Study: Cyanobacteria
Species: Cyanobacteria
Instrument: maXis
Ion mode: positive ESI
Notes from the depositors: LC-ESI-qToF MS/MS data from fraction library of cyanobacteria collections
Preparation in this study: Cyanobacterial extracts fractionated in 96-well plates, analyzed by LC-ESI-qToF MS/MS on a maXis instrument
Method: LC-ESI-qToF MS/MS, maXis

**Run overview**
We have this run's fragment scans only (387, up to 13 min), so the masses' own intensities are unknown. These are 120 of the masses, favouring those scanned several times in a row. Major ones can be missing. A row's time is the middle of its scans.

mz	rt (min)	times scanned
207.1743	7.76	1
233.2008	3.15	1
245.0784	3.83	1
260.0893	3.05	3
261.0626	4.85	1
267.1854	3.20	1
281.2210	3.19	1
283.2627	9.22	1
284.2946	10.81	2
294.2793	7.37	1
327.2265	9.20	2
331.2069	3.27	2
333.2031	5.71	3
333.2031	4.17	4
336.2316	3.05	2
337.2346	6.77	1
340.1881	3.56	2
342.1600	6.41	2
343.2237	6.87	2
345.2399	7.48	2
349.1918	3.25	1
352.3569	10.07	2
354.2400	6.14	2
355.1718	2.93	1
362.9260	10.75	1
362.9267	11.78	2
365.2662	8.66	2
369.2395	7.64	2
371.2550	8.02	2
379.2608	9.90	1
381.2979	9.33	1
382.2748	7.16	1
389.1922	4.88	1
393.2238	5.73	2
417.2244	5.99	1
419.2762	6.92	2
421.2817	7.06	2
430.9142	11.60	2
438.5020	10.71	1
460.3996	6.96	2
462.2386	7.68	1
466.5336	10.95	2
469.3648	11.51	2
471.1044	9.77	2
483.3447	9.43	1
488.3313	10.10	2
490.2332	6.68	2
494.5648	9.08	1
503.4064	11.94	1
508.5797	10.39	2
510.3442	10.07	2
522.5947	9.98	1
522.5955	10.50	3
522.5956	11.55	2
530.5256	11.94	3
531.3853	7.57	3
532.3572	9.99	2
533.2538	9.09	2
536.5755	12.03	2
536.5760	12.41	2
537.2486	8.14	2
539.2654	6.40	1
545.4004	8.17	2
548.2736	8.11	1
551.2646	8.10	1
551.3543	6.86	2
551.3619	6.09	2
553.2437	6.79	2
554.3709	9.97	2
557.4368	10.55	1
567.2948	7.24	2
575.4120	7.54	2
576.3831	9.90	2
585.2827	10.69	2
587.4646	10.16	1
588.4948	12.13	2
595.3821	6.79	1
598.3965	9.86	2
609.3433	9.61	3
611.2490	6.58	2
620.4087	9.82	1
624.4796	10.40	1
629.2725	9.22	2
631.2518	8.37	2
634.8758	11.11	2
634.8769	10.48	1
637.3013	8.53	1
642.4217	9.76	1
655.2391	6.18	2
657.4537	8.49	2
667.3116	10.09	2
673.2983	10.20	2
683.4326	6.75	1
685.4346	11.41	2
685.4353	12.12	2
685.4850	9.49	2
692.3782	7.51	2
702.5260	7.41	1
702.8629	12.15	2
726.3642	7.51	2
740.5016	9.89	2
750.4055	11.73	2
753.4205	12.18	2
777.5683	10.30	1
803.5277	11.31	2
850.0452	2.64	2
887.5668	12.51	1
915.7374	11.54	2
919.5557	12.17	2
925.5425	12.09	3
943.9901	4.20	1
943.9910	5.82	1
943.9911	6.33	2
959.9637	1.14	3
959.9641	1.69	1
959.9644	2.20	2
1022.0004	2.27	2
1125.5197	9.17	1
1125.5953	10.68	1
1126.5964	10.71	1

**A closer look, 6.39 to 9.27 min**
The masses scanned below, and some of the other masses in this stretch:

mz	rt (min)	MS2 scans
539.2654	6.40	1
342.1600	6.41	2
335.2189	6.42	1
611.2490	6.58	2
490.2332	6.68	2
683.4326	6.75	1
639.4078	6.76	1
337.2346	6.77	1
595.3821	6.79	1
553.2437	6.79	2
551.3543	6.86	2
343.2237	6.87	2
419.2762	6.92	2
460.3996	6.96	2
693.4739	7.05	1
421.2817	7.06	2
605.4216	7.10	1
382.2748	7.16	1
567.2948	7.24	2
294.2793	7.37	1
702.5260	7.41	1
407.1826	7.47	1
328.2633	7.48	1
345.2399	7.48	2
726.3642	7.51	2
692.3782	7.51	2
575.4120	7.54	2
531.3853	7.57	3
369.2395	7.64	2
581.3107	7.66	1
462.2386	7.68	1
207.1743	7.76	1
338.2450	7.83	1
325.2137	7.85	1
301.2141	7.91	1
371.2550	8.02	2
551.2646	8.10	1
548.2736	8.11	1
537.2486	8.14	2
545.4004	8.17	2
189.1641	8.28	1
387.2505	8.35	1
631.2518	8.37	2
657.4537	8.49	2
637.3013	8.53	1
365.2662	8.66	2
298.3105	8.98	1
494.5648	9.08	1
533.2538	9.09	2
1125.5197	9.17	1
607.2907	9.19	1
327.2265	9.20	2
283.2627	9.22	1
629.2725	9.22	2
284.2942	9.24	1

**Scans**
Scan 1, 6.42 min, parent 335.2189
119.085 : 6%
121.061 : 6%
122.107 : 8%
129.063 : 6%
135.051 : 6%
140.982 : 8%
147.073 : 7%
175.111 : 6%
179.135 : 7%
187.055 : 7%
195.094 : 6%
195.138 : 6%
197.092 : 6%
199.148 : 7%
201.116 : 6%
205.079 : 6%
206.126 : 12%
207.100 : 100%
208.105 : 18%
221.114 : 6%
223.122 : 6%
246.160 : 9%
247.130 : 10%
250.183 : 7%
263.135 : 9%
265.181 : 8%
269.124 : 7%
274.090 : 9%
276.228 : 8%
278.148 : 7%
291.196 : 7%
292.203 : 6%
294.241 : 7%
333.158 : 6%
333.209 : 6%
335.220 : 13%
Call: C18H32NaO4+; most likely C18H32O4 as [M+Na]+. No structure assigned. A better scan would help confirm this. Estimated probability 0.84.
Fragment ions:
- 335.220 = C18H32NaO4+ (precursor)
- 265.181 = C16H25O3+
- 247.130 = C13H20NaO3+ (C5H12O lost)
- 221.114 = C11H18NaO3+
- 207.100 = C10H16NaO3+
- 199.148 = C15H19+
- 195.138 = C12H19O2+
- 121.061 = C6H10NaO+

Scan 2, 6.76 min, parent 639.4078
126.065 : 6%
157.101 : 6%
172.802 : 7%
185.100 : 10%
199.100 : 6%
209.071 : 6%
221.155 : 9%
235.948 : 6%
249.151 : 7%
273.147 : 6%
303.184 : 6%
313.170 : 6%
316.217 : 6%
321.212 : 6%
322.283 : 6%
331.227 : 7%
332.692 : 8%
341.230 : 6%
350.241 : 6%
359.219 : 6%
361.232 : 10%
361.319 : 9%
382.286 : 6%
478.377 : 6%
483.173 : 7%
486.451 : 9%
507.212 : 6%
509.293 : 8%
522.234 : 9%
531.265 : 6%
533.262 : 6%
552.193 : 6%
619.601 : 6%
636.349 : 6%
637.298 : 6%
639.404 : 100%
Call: Best ion formula, uncertain: C33H60NaO10+. This ion alone may not settle the call.

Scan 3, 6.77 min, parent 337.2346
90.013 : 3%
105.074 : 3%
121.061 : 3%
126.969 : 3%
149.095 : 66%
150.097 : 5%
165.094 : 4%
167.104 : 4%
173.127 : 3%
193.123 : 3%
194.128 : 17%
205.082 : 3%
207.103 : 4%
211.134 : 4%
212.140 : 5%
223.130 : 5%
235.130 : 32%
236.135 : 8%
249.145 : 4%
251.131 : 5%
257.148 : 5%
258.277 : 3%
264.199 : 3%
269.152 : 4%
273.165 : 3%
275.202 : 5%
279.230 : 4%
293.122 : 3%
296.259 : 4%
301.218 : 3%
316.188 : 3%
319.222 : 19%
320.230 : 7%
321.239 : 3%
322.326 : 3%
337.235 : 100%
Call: C18H34NaO4+; most likely C18H34O4 as [M+Na]+. No structure assigned. A better scan would help confirm this. Estimated probability 0.78.
Fragment ions:
- 337.235 = C18H34NaO4+ (precursor)
- 319.222 = C18H32NaO3+ (H2O lost)
- 249.145 = C13H22NaO3+ (C5H12O lost)
- 235.130 = C12H20NaO3+
- 223.130 = C11H20NaO3+
- 211.134 = C12H19O3+
- 167.104 = C8H16NaO2+
- 121.061 = C6H10NaO+

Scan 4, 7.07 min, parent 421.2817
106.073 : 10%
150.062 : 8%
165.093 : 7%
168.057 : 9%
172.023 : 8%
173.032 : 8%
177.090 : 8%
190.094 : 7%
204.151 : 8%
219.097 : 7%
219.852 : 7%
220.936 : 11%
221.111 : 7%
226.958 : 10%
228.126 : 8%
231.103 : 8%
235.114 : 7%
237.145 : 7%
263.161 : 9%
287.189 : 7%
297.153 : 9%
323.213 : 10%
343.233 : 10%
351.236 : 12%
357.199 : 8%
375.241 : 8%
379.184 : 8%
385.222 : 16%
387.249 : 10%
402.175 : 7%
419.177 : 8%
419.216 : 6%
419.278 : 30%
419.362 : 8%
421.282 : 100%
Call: Best ion formula, uncertain: C25H38N2NaO2+. This ion alone may not settle the call.

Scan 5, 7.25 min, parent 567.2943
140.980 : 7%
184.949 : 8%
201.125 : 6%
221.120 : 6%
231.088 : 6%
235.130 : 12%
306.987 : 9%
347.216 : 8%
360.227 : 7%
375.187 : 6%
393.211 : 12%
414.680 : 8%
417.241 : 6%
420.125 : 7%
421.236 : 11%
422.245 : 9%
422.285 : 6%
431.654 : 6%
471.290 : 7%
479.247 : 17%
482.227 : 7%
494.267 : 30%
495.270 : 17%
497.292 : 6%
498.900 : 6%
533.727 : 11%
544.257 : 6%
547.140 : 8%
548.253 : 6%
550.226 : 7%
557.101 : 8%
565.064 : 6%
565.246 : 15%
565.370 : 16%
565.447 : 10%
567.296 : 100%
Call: Best ion formula, uncertain: C34H39N4O4+. A better scan would help confirm this. Estimated probability 0.78.
Fragment ions:
- 567.296 = C34H39N4O4+ (precursor)
- 497.292 = C31H37N4O2+ (C3H2O2 lost)
- 495.270 = C31H35N4O2+ (C3H4O2 lost)
- 494.267 = C33H36NO3+ (CH3N3O lost)
- 479.247 = C30H31N4O2+ (C4H8O2 lost)
- 471.290 = C32H39O3+ (C2N4O lost)
- 422.285 = C31H36N+
- 417.241 = C28H33O3+
- 393.211 = C26H25N4+
- 375.187 = C27H23N2+
- 360.227 = C20H30N3O3+
- 231.088 = C11H11N4O2+
- 201.125 = C9H17N2O3+

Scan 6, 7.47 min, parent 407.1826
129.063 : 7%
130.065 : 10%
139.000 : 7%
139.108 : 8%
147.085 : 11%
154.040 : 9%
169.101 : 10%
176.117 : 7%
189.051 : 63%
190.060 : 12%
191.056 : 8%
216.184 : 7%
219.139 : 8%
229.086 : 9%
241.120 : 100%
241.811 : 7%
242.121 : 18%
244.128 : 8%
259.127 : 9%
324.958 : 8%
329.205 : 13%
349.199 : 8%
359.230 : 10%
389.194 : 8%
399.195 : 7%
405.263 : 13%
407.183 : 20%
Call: C23H28NaO5+; most likely C23H28O5 as [M+Na]+. No structure assigned. Estimated probability 0.73.
Fragment ions:
- 407.183 = C23H28NaO5+ (precursor)
- 259.127 = C14H20NaO3+
- 229.086 = C14H13O3+
- 219.139 = C14H19O2+
- 189.051 = C9H10NaO3+
- 169.101 = C13H13+
- 139.108 = C7H16NaO+
- 139.000 = C4H4NaO4+

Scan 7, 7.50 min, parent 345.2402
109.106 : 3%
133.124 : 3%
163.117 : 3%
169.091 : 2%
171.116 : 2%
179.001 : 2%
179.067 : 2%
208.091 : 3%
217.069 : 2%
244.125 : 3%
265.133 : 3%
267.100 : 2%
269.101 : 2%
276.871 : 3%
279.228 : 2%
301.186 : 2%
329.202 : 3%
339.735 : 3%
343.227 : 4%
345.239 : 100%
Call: Best ion formula, uncertain: C22H33O3+. A better scan would help confirm this.

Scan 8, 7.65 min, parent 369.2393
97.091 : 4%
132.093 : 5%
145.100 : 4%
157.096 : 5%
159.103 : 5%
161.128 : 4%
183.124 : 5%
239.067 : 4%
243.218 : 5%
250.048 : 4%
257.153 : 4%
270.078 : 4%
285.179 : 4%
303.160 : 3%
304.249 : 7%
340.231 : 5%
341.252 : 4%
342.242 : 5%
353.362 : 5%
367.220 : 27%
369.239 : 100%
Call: The ion is C22H34NaO3+. A better scan would help confirm this.

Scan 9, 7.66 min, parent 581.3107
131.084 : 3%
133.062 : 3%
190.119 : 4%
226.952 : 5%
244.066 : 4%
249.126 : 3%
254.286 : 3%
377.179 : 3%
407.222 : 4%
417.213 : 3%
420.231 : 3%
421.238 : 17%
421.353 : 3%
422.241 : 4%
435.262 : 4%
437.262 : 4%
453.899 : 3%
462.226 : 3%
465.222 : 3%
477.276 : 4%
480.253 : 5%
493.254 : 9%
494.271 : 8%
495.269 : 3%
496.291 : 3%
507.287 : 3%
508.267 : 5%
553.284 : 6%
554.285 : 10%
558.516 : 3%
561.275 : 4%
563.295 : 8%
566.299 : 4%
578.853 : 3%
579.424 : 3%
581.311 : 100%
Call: C35H41N4O4+; most likely C35H40N4O4 as [M+H]+. No structure assigned. A better scan would help confirm this. Estimated probability 0.72.
Fragment ions:
- 581.311 = C35H41N4O4+ (precursor)
- 563.295 = C35H39N4O3+ (H2O lost)
- 553.284 = C33H37N4O4+ (C2H4 lost)
- 496.291 = C32H38N3O2+ (C3H3NO2 lost)
- 494.271 = C33H36NO3+ (C2H5N3O lost)
- 480.253 = C32H34NO3+
- 465.222 = C30H29N2O3+
- 437.262 = C30H33N2O+
- 435.262 = C27H35N2O3+
- 417.213 = C26H29N2O3+
- 249.126 = C18H17O+
- 190.119 = C7H16N3O3+
- 133.062 = C4H9N2O3+
- 131.084 = C10H11+

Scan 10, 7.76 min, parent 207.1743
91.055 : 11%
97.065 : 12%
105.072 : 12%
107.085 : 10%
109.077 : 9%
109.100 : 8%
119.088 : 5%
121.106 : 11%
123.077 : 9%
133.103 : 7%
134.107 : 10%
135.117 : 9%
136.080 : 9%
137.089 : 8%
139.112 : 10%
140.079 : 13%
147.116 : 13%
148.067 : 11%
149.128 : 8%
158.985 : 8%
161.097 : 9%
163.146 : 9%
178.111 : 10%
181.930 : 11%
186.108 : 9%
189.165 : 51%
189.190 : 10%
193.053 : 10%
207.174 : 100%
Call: The ion is C14H23O+.

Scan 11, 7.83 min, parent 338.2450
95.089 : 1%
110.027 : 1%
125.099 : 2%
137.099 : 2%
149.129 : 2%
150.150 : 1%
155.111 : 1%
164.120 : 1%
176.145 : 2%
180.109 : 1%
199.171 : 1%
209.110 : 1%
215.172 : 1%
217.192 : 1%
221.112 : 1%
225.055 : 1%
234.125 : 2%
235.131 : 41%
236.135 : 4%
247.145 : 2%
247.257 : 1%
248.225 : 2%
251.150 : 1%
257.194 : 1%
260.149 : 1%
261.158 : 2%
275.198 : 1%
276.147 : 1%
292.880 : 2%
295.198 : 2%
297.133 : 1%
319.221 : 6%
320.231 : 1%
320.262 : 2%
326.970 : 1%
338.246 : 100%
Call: Best ion formula, uncertain: C21H33NNaO+. This ion alone may not settle the call. Estimated probability 0.81.
Fragment ions:
- 338.246 = C21H33NNaO+ (precursor)
- 176.145 = C12H18N+

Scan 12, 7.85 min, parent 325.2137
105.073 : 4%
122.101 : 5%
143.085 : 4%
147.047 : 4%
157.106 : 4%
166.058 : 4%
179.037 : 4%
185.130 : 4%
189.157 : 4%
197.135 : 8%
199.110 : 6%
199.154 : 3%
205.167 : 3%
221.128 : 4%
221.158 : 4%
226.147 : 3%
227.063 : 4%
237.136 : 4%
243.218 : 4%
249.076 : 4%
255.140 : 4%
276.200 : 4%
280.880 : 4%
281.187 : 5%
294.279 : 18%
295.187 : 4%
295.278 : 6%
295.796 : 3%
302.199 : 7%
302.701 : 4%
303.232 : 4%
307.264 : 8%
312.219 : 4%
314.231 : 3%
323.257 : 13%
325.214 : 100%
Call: The ion is C20H30NaO2+. This ion alone may not settle the call.

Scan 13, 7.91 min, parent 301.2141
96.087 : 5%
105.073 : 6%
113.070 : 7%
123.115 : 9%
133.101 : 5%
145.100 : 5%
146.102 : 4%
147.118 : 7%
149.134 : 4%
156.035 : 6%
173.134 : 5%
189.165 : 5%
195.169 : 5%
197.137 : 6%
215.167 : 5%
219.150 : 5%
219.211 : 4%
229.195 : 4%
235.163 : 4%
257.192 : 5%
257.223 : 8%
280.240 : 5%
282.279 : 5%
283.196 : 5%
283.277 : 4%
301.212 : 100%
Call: Best ion formula, uncertain: C18H30NaO2+. This ion alone may not settle the call.

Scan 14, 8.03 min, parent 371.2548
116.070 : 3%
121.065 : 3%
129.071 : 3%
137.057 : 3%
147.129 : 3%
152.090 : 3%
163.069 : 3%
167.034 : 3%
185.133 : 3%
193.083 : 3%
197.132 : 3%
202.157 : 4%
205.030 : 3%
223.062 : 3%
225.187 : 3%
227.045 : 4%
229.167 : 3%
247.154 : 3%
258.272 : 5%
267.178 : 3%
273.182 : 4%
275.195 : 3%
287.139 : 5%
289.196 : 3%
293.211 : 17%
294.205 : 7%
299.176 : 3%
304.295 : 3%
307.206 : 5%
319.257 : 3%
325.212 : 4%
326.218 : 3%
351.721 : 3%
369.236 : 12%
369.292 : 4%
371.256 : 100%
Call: Best ion formula, uncertain: C24H35O3+. A better scan would help confirm this.

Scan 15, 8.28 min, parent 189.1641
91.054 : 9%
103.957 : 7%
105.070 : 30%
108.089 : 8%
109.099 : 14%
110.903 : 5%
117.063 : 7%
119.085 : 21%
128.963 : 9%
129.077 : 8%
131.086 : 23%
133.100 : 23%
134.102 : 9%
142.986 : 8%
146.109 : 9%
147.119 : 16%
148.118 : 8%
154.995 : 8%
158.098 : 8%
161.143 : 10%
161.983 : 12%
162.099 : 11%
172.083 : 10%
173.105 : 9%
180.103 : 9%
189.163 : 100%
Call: The ion is C14H21+.

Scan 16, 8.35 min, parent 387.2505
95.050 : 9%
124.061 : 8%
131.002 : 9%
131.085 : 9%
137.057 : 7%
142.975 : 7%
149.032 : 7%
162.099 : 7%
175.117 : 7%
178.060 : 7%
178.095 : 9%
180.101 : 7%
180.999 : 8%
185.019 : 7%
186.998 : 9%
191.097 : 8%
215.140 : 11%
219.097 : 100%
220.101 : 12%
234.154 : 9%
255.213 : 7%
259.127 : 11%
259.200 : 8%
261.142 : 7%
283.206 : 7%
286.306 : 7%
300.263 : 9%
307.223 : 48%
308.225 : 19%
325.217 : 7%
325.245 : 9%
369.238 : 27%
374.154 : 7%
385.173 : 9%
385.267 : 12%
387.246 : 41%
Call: Best ion formula, uncertain: C22H36NaO4+. Estimated probability 0.66.
Fragment ions:
- 387.246 = C22H36NaO4+ (precursor)
- 369.238 = C22H34NaO3+ (H2O lost)
- 255.213 = C19H27+
- 219.097 = C11H16NaO3+
- 215.140 = C13H20NaO+
- 137.057 = C6H10NaO2+
- 95.050 = C6H7O+
Candidates for C22H36O4 [M+Na]+, with the chance of each:
- 0.22 Ciprostene (calcium salt), CCCCCC(O)C=CC1C(O)CC2(C)CC(=CCCCC(=O)O)CC12
- 0.78 not listed

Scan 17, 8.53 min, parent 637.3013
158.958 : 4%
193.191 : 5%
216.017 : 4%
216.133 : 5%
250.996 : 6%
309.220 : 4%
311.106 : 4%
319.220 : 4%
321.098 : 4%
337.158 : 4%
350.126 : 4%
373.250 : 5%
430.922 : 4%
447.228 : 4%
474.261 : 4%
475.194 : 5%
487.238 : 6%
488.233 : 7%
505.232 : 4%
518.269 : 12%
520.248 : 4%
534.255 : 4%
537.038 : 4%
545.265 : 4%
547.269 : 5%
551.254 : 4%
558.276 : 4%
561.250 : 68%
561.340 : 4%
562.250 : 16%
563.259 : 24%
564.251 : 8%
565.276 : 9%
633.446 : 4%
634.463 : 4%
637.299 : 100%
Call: Best ion formula, uncertain: C33H51O8P2+. A better scan would help confirm this. Estimated probability 0.60.
Fragment ions:
- 637.299 = C33H51O8P2+ (precursor)
- 561.250 = C30H43O6P2+ (C3H8O2 lost)
- 547.269 = C30H45O5P2+ (C3H6O3 lost)
Candidates for C33H50O8P2 [M+H]+, with the chance of each:
- 0.26 CC(C)(C)c1ccc(OP2(=O)OCC3(CO2)COP(=O)(Oc2ccc(C(C)(C)C)cc2C(C)(C)C)OC3)c(C(C)(C)C)c1
- 0.74 not listed

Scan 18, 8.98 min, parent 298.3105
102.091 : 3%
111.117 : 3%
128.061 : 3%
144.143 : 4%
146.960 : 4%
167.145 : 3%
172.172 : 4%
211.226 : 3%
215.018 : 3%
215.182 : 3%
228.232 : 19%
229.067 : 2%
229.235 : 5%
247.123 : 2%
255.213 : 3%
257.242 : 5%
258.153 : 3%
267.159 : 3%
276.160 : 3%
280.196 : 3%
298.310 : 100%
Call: The ion is C19H40NO+.

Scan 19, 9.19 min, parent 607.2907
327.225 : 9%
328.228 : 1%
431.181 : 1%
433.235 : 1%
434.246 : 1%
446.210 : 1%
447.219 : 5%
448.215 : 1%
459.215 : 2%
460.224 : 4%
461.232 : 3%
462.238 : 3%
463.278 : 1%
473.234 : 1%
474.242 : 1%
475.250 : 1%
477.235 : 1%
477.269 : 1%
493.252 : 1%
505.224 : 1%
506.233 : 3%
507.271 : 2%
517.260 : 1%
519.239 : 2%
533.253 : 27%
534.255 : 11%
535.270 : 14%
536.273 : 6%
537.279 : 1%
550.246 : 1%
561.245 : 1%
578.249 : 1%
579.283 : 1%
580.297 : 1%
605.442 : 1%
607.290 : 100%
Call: Best ion formula, uncertain: C36H39N4O5+. This ion alone may not settle the call. Estimated probability 0.75.
Fragment ions:
- 607.290 = C36H39N4O5+ (precursor)
- 561.245 = C34H33N4O4+ (C2H6O lost)
- 535.270 = C33H35N4O3+ (C3H4O2 lost)
- 533.253 = C33H33N4O3+ (C3H6O2 lost)
- 519.239 = C32H31N4O3+ (C4H8O2 lost)
- 517.260 = C33H33N4O2+ (C3H6O3 lost)
- 507.271 = C32H35N4O2+
- 506.233 = C33H32NO4+
- 475.250 = C31H31N4O+

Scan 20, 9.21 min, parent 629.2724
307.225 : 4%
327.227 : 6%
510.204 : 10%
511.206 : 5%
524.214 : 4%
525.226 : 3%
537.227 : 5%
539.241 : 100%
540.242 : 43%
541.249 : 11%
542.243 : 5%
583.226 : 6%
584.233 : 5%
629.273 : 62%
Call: C36H38N4NaO5+; most likely C36H38N4O5 as [M+Na]+. No structure assigned. Estimated probability 0.71.
Fragment ions:
- 629.273 = C36H38N4NaO5+ (precursor)
- 583.226 = C34H32N4NaO4+ (C2H6O lost)

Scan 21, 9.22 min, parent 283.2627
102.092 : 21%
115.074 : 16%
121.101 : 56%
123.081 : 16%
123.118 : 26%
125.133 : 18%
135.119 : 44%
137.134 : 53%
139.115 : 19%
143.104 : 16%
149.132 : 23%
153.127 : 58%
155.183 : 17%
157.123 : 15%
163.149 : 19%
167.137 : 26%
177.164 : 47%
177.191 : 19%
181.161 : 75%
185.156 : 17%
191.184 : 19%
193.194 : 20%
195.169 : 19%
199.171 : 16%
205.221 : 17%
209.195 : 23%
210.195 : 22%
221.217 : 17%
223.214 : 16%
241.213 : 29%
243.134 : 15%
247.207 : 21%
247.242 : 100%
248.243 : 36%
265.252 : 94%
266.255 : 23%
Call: The ion is C18H35O2+.

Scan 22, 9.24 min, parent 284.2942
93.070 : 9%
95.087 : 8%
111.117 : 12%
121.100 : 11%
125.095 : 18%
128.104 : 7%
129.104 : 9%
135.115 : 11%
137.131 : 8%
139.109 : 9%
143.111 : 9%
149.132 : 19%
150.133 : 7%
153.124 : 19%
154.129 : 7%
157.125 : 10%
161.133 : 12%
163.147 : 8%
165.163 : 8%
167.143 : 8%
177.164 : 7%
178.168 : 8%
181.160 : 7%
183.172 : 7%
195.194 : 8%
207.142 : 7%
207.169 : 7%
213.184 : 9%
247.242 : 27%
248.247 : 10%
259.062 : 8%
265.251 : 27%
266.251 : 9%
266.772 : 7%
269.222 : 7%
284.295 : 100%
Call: Best ion formula, uncertain: C18H38NO+. A better scan would help confirm this.

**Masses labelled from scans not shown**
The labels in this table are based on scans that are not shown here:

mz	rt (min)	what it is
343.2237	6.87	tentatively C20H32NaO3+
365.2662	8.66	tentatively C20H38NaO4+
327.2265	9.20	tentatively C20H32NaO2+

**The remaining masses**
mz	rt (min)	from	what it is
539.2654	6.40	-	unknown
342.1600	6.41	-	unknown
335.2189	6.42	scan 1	probably C18H32O4 [M+Na]+
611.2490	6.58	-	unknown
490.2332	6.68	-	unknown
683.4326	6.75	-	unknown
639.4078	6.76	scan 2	tentatively C33H60NaO10+
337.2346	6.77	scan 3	probably C18H34O4 [M+Na]+
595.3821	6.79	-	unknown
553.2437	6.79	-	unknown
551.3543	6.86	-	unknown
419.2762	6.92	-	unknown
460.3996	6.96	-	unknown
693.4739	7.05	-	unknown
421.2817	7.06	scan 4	tentatively C25H38N2NaO2+
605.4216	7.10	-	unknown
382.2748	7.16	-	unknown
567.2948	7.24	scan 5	tentatively C34H39N4O4+
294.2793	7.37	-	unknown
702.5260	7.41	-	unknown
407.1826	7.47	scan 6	probably C23H28O5 [M+Na]+
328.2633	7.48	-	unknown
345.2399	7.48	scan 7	tentatively C22H33O3+
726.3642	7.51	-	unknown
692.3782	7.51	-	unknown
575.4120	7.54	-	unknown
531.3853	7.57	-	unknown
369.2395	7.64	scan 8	probably C22H34NaO3+
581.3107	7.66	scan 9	probably C35H40N4O4 [M+H]+
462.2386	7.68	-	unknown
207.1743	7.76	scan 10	probably C14H23O+
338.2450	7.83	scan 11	tentatively C21H33NNaO+
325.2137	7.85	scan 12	probably C20H30NaO2+
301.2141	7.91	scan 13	tentatively C18H30NaO2+
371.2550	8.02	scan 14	tentatively C24H35O3+
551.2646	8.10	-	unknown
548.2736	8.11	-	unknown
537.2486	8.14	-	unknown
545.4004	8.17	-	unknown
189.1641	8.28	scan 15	probably C14H21+
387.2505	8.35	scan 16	tentatively C22H36NaO4+
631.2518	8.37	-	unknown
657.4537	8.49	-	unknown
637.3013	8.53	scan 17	tentatively C33H51O8P2+
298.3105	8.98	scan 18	probably C19H40NO+
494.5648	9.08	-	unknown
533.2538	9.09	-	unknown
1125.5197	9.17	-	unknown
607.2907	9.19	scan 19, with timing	probably [M+H]+ of the molecule that gives 629.2725 (C36H38N4O5)
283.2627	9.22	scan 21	probably C18H35O2+
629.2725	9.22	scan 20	probably C36H38N4O5 [M+Na]+
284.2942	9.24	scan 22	tentatively C18H38NO+

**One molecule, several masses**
- At 9.22 min, 2 masses probably come from one molecule, C36H38N4O5: 629.2725 [M+Na]+ and 607.2907 [M+H]+.